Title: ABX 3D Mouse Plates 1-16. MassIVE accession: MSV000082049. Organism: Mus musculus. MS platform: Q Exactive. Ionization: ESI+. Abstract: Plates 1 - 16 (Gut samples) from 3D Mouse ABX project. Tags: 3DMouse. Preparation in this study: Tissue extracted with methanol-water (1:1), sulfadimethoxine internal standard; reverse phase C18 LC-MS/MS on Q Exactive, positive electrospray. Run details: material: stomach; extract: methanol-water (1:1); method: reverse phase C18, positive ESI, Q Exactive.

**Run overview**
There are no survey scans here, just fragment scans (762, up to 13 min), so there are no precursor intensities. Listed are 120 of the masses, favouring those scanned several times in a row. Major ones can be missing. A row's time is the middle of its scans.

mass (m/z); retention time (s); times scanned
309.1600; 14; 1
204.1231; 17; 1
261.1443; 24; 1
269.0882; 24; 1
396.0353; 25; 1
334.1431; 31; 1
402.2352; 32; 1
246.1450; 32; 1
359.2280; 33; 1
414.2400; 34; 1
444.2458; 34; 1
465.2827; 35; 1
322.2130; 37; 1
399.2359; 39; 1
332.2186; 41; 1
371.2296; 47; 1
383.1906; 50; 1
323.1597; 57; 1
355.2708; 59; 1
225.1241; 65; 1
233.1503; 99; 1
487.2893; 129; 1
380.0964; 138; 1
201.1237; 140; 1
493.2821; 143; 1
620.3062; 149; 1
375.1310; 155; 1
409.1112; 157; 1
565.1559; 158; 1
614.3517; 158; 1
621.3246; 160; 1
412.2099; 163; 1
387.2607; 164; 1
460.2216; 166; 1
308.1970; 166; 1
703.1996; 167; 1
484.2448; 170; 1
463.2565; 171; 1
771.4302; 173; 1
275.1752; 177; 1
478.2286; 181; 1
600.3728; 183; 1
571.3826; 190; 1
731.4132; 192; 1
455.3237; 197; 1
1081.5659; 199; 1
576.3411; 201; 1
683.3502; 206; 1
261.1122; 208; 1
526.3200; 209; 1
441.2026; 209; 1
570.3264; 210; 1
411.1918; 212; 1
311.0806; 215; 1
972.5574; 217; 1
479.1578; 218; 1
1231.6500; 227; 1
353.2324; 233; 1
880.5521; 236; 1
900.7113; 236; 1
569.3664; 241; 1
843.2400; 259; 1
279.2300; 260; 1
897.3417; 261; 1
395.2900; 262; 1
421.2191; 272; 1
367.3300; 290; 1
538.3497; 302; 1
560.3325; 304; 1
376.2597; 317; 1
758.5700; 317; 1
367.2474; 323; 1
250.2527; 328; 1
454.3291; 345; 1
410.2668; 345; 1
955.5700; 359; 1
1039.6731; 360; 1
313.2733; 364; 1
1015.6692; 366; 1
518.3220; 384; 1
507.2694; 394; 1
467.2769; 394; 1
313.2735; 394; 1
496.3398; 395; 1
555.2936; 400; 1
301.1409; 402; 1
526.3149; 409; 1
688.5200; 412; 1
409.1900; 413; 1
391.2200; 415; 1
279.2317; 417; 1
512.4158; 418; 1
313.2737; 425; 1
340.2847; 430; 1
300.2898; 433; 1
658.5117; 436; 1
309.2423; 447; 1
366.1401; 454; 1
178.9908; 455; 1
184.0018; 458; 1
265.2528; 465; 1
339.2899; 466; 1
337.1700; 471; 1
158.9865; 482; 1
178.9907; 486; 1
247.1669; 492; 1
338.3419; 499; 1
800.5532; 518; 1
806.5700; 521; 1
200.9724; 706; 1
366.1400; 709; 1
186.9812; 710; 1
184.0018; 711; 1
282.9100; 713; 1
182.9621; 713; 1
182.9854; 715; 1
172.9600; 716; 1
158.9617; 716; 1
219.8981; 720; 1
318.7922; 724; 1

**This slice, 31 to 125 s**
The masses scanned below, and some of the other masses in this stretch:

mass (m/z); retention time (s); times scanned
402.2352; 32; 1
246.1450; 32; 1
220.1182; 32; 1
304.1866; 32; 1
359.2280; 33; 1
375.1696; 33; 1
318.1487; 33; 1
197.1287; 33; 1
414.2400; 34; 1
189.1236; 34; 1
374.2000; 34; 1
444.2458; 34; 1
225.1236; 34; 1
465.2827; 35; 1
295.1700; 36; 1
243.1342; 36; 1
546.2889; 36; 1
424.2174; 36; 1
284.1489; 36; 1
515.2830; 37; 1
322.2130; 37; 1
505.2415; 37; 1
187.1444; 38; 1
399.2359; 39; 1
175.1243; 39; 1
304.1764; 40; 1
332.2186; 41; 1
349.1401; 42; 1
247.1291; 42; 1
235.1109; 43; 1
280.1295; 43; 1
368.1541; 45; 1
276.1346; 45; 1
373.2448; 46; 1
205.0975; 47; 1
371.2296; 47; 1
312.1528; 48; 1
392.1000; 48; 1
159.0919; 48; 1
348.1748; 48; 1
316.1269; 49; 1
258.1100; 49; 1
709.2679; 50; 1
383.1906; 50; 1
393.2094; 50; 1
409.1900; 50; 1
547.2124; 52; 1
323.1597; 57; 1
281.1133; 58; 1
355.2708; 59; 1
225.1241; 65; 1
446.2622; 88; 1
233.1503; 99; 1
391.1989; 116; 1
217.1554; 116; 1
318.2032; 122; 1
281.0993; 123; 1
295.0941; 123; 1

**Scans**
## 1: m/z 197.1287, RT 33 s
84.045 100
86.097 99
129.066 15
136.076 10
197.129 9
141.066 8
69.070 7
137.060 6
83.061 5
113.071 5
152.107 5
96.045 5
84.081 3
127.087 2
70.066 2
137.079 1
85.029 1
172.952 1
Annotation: Ion formula C10H17N2O2+; adduct and structure open. Estimated probability 0.93.
Chance of each structure: N-(2-hydroxy-3-methylbutyl)-5-oxopyrrolidine-2-carboxamide, CC(C)C(O)CNC(=O)C1CCC(=O)N1 as [M+H-H2O]+: 6%; Fasoracetam, O=C1CCC(C(=O)N2CCCCC2)N1 as [M+H]+: 6%; N-(3-hydroxypentyl)-5-oxopyrrolidine-2-carboxamide, CCC(O)CCNC(=O)C1CCC(=O)N1 as [M+H-H2O]+: 3%; none of these: 85%
Peaks: 69.070 C5H9+; 83.061 C4H7N2+; 84.045 C4H6NO+; 86.097 C5H12N+; 96.045 C5H6NO+; 113.071 C5H9N2O+; 129.066 C5H9N2O2+; 136.076 C8H10NO+; 137.060 C8H9O2+; 141.066 C6H9N2O2+; 152.107 C9H14NO+; 197.129 C10H17N2O2+ (precursor)

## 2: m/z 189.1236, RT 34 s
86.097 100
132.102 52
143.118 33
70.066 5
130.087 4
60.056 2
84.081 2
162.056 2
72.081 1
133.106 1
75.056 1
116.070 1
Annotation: Level 3: related to the [M+H]+ ion of Gly-Val, CC(C)C(NC(=O)CN)C(=O)O, with +CH2 (+14.0157 Da). Likely C8H16N2O3, observed as [M+H]+. Most simply one more CH2 (methylated form or homolog), position undetermined.
Peaks: 70.066 C4H8N+; 72.081 C4H10N+; 84.081 C5H10N+; 86.097 C5H12N+; 116.070 C5H10NO2+; 130.087 C6H12NO2+; 132.102 C6H14NO2+; 143.118 C7H15N2O+

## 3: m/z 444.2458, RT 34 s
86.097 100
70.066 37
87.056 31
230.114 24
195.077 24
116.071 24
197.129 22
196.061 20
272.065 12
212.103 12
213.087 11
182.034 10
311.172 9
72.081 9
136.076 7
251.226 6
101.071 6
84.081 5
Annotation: Likely formula C19H33N5O7 ([M+H]+, ion C19H34N5O7+). Estimated probability 0.92.
Peaks: 70.066 C4H8N+; 72.081 C4H10N+; 84.081 C5H10N+; 86.097 C5H12N+; 87.056 C3H7N2O+; 101.071 C4H9N2O+; 116.071 C5H10NO2+; 136.076 C8H10NO+; 195.077 C9H11N2O3+; 196.061 C9H10NO4+; 197.129 C10H17N2O2+; 212.103 C9H14N3O3+; 213.087 C9H13N2O4+; 230.114 C9H16N3O4+; 272.065 C10H12N2O7+•; 311.172 C14H23N4O4+

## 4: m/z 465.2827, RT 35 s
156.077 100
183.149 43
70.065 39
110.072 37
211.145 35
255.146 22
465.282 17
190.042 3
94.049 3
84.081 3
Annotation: Ion formula C22H37N6O5+; adduct and structure open. Estimated probability 1.00. Likely class: Polypeptides.
Peaks: 70.065 C4H8N+; 110.072 C5H8N3+; 156.077 C6H10N3O2+; 183.149 C10H19N2O+; 211.145 C11H19N2O2+; 255.146 C11H19N4O3+; 465.282 C22H37N6O5+ (precursor)

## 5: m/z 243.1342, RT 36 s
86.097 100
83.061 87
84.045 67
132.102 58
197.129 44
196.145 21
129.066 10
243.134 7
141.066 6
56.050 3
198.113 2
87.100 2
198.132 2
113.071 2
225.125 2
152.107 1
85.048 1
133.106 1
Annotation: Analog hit: Pyroglutamylvaline | CC(C)C(NC(=O)C1CCC(=O)N1)C(=O)O | [M+H]+ | delta +14.0157 | +CH2. Formula C11H18N2O4, [M+H]+. The link is tentative.
Peaks: 56.050 C3H6N+; 84.045 C4H6NO+; 86.097 C5H12N+; 129.066 C5H9N2O2+; 132.102 C6H14NO2+; 152.107 C9H14NO+; 197.129 C10H17N2O2+; 225.125 C11H17N2O3+; 243.134 C11H19N2O4+ (precursor)

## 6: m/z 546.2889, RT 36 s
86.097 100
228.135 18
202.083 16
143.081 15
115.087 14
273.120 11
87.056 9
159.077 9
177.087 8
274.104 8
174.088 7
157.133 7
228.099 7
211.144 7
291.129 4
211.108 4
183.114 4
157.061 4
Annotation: Likely formula C22H39N7O9 ([M+H]+, ion C22H40N7O9+). Estimated probability 0.98.
Chance of each structure for C22H39N7O9 [M+H]+: CC(C)CC(NC(=O)C(C)NC(=O)C(C)N)C(=O)NC(CC(N)=O)C(=O)NC(CO)C(=O)NC(C)C(=O)O (in silico): 14%; none of these: 86%
Peaks: 86.097 C5H12N+; 87.056 C3H7N2O+; 115.087 C5H11N2O+; 143.081 C6H11N2O2+; 157.133 C8H17N2O+; 159.077 C6H11N2O3+; 174.088 C6H12N3O3+; 177.087 C6H13N2O4+; 211.108 C10H15N2O3+; 211.144 C11H19N2O2+; 228.135 C10H18N3O3+

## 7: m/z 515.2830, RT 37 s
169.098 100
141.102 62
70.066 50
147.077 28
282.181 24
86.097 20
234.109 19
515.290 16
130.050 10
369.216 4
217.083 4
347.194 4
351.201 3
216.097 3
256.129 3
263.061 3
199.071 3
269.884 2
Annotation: Likely formula C22H38N6O8 ([M+H]+, ion C22H39N6O8+). Estimated probability 0.99.
Chance of each structure for C22H38N6O8 [M+H]+: CC(C)CC(NC(=O)C(C)NC(=O)C1CCCN1)C(=O)NC(CO)C(=O)NC(CCC(N)=O)C(=O)O (in silico): 15%; none of these: 85%
Peaks: 70.066 C4H8N+; 86.097 C5H12N+; 130.050 C5H8NO3+; 141.102 C7H13N2O+; 147.077 C5H11N2O3+; 169.098 C8H13N2O2+; 234.109 C8H16N3O5+; 282.181 C14H24N3O3+

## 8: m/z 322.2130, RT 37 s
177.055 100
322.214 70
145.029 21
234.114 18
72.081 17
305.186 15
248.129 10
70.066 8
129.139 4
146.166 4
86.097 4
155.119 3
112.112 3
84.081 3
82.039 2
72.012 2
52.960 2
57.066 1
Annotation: Likely formula C17H27N3O3 ([M+H]+, ion C17H28N3O3+). Estimated probability 0.97.
Chance of each structure for C17H27N3O3 [M+H]+: COc1cc(C=CC(=O)NCCCNCCCCN)ccc1O (in silico): 18%; COc1cc(C=CC(=O)NCCCCNCCCN)ccc1O: 16%; none of these: 66%
Peaks: 70.066 C4H8N+; 72.081 C4H10N+; 129.139 C7H17N2+; 145.029 C9H5O2+; 146.166 C7H20N3+; 177.055 C10H9O3+; 234.114 C13H16NO3+; 248.129 C14H18NO3+; 305.186 C17H25N2O3+; 322.214 C17H28N3O3+ (precursor)

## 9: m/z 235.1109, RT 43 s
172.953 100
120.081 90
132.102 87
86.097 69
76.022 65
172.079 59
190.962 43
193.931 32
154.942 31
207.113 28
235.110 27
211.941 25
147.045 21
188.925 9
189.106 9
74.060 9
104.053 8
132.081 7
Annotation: Likely formula C9H18N2O3S ([M+H]+, ion C9H19N2O3S+). This scan alone may not settle the call. Estimated probability 0.93.
Chance of each structure for C9H18N2O3S [M+H]+: Cys-Leu, CC(C)CC(NC(=O)C(N)CS)C(=O)O: 45%; Cysteinyl-Isoleucine, CCC(C)C(NC(=O)C(N)CS)C(=O)O: 3%; none of these: 52%
Peaks: 74.060 C3H8NO+; 76.022 C2H6NS+; 86.097 C5H12N+; 104.053 C4H10NS+; 120.081 C8H10N+; 132.081 C9H10N+; 132.102 C6H14NO2+; 172.079 C8H14NOS+; 189.106 C8H17N2OS+; 235.110 C9H19N2O3S+ (precursor)

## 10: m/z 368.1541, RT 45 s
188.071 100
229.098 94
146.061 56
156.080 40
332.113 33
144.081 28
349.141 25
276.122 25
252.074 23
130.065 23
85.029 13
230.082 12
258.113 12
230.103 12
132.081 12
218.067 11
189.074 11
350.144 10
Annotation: Ion formula probably C17H23N2O7+. The selected precursor is its M+1 isotope peak. Estimated probability 0.61.

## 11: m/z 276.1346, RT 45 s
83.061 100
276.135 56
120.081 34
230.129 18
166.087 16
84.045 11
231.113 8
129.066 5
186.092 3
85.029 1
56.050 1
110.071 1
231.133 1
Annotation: Tentatively Gln-Phe, NC(=O)CCC(N)C(=O)NC(Cc1ccccc1)C(=O)O or a related isomer (C14H19N3O4, [M+H-H2O]+). Estimated probability 0.56.
Peaks: 83.061 C4H7N2+; 84.045 C4H6NO+; 120.081 C8H10N+; 129.066 C5H9N2O2+; 166.087 C9H12NO2+; 230.129 C13H16N3O+; 231.113 C13H15N2O2+; 276.135 C14H18N3O3+ (precursor)

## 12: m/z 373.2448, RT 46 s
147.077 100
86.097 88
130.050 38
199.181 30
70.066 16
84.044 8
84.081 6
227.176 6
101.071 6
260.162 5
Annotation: Tentatively Ile-Ile-Gln, CCC(C)C(N)C(=O)NC(C(=O)NC(CCC(N)=O)C(=O)O)C(C)CC or a related isomer (C17H32N4O5, [M+H]+). Estimated probability 0.52.
Chance of each structure for C17H32N4O5 [M+H]+: Ile-Ile-Gln, CCC(C)C(N)C(=O)NC(C(=O)NC(CCC(N)=O)C(=O)O)C(C)CC: 12%; Ile-Leu-Gln, CCC(C)C(N)C(=O)NC(CC(C)C)C(=O)NC(CCC(N)=O)C(=O)O: 4%; Leu-Leu-Gln, CC(C)CC(N)C(=O)NC(CC(C)C)C(=O)NC(CCC(N)=O)C(=O)O: 3%; none of these: 81%
Peaks: 70.066 C4H8N+; 84.044 C4H6NO+; 84.081 C5H10N+; 86.097 C5H12N+; 101.071 C4H9N2O+; 130.050 C5H8NO3+; 147.077 C5H11N2O3+; 199.181 C11H23N2O+; 227.176 C12H23N2O2+; 260.162 C11H22N3O4+

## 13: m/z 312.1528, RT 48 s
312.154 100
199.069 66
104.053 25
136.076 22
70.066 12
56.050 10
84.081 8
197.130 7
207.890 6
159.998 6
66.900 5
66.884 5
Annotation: Ion formula probably C9H22N5O7+. May be an in-source fragment. Estimated probability 0.52.
Peaks: 56.050 C3H6N+; 70.066 C4H8N+; 84.081 C5H10N+; 312.154 C9H22N5O7+ (precursor)

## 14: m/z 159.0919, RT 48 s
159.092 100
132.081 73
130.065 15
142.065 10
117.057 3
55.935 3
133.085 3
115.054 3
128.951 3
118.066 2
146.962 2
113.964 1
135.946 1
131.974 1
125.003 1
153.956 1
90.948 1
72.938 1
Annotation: Likely formula C10H10N2 ([M+H]+, ion C10H11N2+). Estimated probability 0.81.
Chance of each structure for C10H10N2 [M+H]+: 1,2,3,4-tetrahydropyrrolo[2,3-b]indole, c1ccc2c3c([nH]c2c1)NCC3: 15%; none of these: 85%
Peaks: 115.054 C9H7+; 130.065 C9H8N+; 132.081 C9H10N+; 142.065 C10H8N+; 159.092 C10H11N2+ (precursor)

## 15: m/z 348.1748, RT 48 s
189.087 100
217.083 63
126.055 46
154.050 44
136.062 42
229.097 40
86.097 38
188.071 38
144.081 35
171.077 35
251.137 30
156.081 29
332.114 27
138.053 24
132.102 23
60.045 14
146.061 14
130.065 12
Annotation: Ion formula probably C14H26N3O7+. This scan alone may not settle the call. Estimated probability 0.66.
Chance of each structure for C14H25N3O7 [M+H]+: Ser-Glu-Ile, CCC(C)C(NC(=O)C(CCC(=O)O)NC(=O)C(N)CO)C(=O)O: 8%; Ser-Glu-Leu, CC(C)CC(NC(=O)C(CCC(=O)O)NC(=O)C(N)CO)C(=O)O: 8%; none of these: 84%
Peaks: 60.045 C2H6NO+; 86.097 C5H12N+; 126.055 C6H8NO2+; 130.065 C9H8N+; 132.102 C6H14NO2+; 144.081 C10H10N+; 146.061 C9H8NO+; 154.050 C7H8NO3+; 156.081 C11H10N+; 171.077 C7H11N2O3+; 188.071 C11H10NO2+; 189.087 C7H13N2O4+; 217.083 C8H13N2O5+; 229.097 C13H13N2O2+

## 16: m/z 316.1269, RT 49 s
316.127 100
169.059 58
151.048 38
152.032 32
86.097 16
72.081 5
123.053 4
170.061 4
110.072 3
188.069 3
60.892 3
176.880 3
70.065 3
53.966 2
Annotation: Likely Phe-Gln, NC(=O)CCC(NC(=O)C(N)Cc1ccccc1)C(=O)O or a close isomer (C14H19N3O4, [M+Na]+). Estimated probability 0.88.
Peaks: 70.065 C4H8N+; 72.081 C4H10N+; 86.097 C5H12N+; 110.072 C5H8N3+; 123.053 C4H8N2NaO+; 151.048 C5H8N2NaO2+; 152.032 C5H7NNaO3+; 169.059 C5H10N2NaO3+; 188.069 C9H11NNaO2+; 316.127 C14H19N3NaO4+ (precursor)

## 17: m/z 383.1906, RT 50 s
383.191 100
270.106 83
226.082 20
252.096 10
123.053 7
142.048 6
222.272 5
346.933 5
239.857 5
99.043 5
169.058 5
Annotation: Likely formula C15H28N4O6 ([M+Na]+, ion C15H28N4NaO6+). Another ion of the same compound would help confirm this. Estimated probability 0.76.
Peaks: 123.053 C4H8N2NaO+; 142.048 C4H9NNaO3+; 252.096 C9H15N3NaO4+; 270.106 C9H17N3NaO5+; 383.191 C15H28N4NaO6+ (precursor)

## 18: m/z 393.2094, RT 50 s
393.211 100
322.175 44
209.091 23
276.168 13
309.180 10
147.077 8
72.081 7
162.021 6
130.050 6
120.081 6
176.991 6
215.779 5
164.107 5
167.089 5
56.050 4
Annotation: Ion formula probably C17H30N4NaO5+. Another ion of the same compound would help confirm this. Estimated probability 0.56.
Peaks: 56.050 C3H6N+; 72.081 C4H10N+; 120.081 C8H10N+; 130.050 C5H8NO3+; 147.077 C5H11N2O3+; 164.107 C10H14NO+; 209.091 C8H14N2NaO3+; 276.168 C13H23N3NaO2+; 393.211 C17H30N4NaO5+ (precursor)

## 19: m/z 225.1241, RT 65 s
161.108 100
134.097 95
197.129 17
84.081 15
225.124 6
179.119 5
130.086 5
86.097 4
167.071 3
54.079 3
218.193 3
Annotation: [M+H]+ of C11H16N2O3; best candidate, uncertain: 2-amino-6-(2-formylpyrrol-1-yl)hexanoic acid, NC(CCCCn1cccc1C=O)C(=O)O. Estimated probability 0.53.
Chance of each structure for C11H16N2O3 [M+H]+: 2-amino-6-(2-formylpyrrol-1-yl)hexanoic acid, NC(CCCCn1cccc1C=O)C(=O)O: 53%; none of these: 47%
Peaks: 84.081 C5H10N+; 86.097 C5H12N+; 130.086 C6H12NO2+; 134.097 C9H12N+; 161.108 C10H13N2+; 179.119 C10H15N2O+; 197.129 C10H17N2O2+; 225.124 C11H17N2O3+ (precursor)

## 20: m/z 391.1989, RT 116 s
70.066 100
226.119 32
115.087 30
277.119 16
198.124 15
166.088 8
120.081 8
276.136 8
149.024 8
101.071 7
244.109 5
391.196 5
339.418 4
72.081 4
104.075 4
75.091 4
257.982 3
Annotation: Likely Pro-Gln-Phe, NC(=O)CCC(NC(=O)C1CCCN1)C(=O)NC(Cc1ccccc1)C(=O)O or a close isomer (C19H26N4O5, [M+H]+). Estimated probability 0.75. Likely class: Carboxylic acids and derivatives.
Peaks: 70.066 C4H8N+; 72.081 C4H10N+; 101.071 C4H9N2O+; 115.087 C5H11N2O+; 120.081 C8H10N+; 149.024 C8H5O3+; 198.124 C9H16N3O2+; 226.119 C10H16N3O3+; 244.109 C13H14N3O2+; 276.136 C14H18N3O3+; 277.119 C14H17N2O4+; 391.196 C19H27N4O5+ (precursor)

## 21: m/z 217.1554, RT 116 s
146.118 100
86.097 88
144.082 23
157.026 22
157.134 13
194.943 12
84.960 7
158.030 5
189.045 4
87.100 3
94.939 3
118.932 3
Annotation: Likely formula C10H20N2O3 ([M+H]+, ion C10H21N2O3+). Estimated probability 0.89. Likely class: Carboxylic acids and derivatives. This scan alone may not settle the call.
Peaks: 86.097 C5H12N+; 146.118 C7H16NO2+; 157.134 C8H17N2O+

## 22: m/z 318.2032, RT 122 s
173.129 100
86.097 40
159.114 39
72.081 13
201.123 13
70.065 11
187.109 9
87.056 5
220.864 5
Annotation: Likely formula C14H27N3O5 ([M+H]+, ion C14H28N3O5+). Estimated probability 0.98.
Chance of each structure for C14H27N3O5 [M+H]+: Ser-Val-Ile, CCC(C)C(NC(=O)C(NC(=O)C(N)CO)C(C)C)C(=O)O: 20%; Ser-Val-Leu, CC(C)CC(NC(=O)C(NC(=O)C(N)CO)C(C)C)C(=O)O: 15%; Ser-Leu-Val, CC(C)CC(NC(=O)C(N)CO)C(=O)NC(C(=O)O)C(C)C: 7%; none of these: 58%
Peaks: 70.065 C4H8N+; 72.081 C4H10N+; 86.097 C5H12N+; 87.056 C3H7N2O+; 159.114 C7H15N2O2+; 173.129 C8H17N2O2+; 187.109 C8H15N2O3+; 201.123 C9H17N2O3+

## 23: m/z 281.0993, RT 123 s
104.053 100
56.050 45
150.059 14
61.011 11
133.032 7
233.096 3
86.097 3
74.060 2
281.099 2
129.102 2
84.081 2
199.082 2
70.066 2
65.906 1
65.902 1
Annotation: Likely H-met-met-oh, CSCCC(N)C(=O)NC(CCSC)C(=O)O or a close isomer (C10H20N2O3S2, [M+H]+). Estimated probability 0.78.
Peaks: 56.050 C3H6N+; 61.011 C2H5S+; 104.053 C4H10NS+; 133.032 C5H9O2S+; 150.059 C5H12NO2S+; 281.099 C10H21N2O3S2+ (precursor)

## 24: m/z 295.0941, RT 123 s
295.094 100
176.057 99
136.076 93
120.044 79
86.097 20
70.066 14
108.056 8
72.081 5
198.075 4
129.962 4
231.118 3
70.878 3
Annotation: Ion formula C14H11N6O2+; adduct and structure open. Estimated probability 0.97. Likely class: Pteridines and derivatives.
Peaks: 108.056 C5H6N3+; 120.044 C7H6NO+; 176.057 C7H6N5O+; 295.094 C14H11N6O2+ (precursor)

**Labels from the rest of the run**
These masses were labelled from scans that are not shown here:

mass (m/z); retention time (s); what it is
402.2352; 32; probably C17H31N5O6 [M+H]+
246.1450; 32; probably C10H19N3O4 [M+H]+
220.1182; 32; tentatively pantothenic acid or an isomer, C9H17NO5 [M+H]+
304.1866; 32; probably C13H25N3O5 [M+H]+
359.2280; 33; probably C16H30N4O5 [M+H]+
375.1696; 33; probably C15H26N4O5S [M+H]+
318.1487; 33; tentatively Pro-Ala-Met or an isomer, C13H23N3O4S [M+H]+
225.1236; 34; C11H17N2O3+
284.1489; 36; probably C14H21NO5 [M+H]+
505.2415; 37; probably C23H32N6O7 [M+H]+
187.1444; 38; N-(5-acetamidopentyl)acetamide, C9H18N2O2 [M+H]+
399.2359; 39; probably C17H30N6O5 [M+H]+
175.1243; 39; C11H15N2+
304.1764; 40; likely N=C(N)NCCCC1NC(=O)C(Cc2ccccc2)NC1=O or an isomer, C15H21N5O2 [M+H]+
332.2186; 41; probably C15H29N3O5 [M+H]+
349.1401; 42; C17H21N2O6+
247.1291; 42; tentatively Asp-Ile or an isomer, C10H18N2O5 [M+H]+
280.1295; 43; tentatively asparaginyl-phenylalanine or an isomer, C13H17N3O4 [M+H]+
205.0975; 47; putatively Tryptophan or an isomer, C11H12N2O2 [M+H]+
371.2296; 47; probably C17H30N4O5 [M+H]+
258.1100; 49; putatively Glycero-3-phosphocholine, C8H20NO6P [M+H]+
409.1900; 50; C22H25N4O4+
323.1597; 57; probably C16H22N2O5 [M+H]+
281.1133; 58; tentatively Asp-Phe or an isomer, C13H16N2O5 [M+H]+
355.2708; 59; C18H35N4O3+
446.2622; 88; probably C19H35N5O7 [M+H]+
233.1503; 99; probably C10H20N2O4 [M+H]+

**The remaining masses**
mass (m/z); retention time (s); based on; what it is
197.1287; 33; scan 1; C10H17N2O2+
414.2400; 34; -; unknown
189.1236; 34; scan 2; probably C8H16N2O3 [M+H]+
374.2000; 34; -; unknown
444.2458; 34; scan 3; probably C19H33N5O7 [M+H]+
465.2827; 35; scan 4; C22H37N6O5+
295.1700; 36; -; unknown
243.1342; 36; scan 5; probably C11H18N2O4 [M+H]+
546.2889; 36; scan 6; probably C22H39N7O9 [M+H]+
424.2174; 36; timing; probably [M+Na]+ of the molecule that gives 402.2352 (C17H31N5O6)
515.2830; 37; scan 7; probably C22H38N6O8 [M+H]+
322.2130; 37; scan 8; probably C17H27N3O3 [M+H]+
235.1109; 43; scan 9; probably C9H18N2O3S [M+H]+
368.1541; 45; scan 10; perhaps an isotope peak of C17H23N2O7+
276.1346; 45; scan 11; tentatively Gln-Phe or an isomer, C14H19N3O4 [M+H-H2O]+
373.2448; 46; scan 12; tentatively Ile-Ile-Gln or an isomer, C17H32N4O5 [M+H]+
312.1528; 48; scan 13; tentatively C9H22N5O7+
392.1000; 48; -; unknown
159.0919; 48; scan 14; probably C10H10N2 [M+H]+
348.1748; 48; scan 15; tentatively C14H26N3O7+
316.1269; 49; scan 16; likely Phe-Gln or an isomer, C14H19N3O4 [M+Na]+
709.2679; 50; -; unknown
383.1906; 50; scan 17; probably C15H28N4O6 [M+Na]+
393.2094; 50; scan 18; tentatively C17H30N4NaO5+
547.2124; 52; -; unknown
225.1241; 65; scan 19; tentatively 2-amino-6-(2-formylpyrrol-1-yl)hexanoic acid, C11H16N2O3 [M+H]+
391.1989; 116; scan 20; likely Pro-Gln-Phe or an isomer, C19H26N4O5 [M+H]+
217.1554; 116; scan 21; probably C10H20N2O3 [M+H]+
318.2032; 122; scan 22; probably C14H27N3O5 [M+H]+
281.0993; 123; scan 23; likely H-met-met-oh or an isomer, C10H20N2O3S2 [M+H]+
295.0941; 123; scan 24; C14H11N6O2+

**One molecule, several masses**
- At 32 s, 2 masses probably come from one molecule, C17H31N5O6: 402.2352 [M+H]+ and 424.2174 [M+Na]+.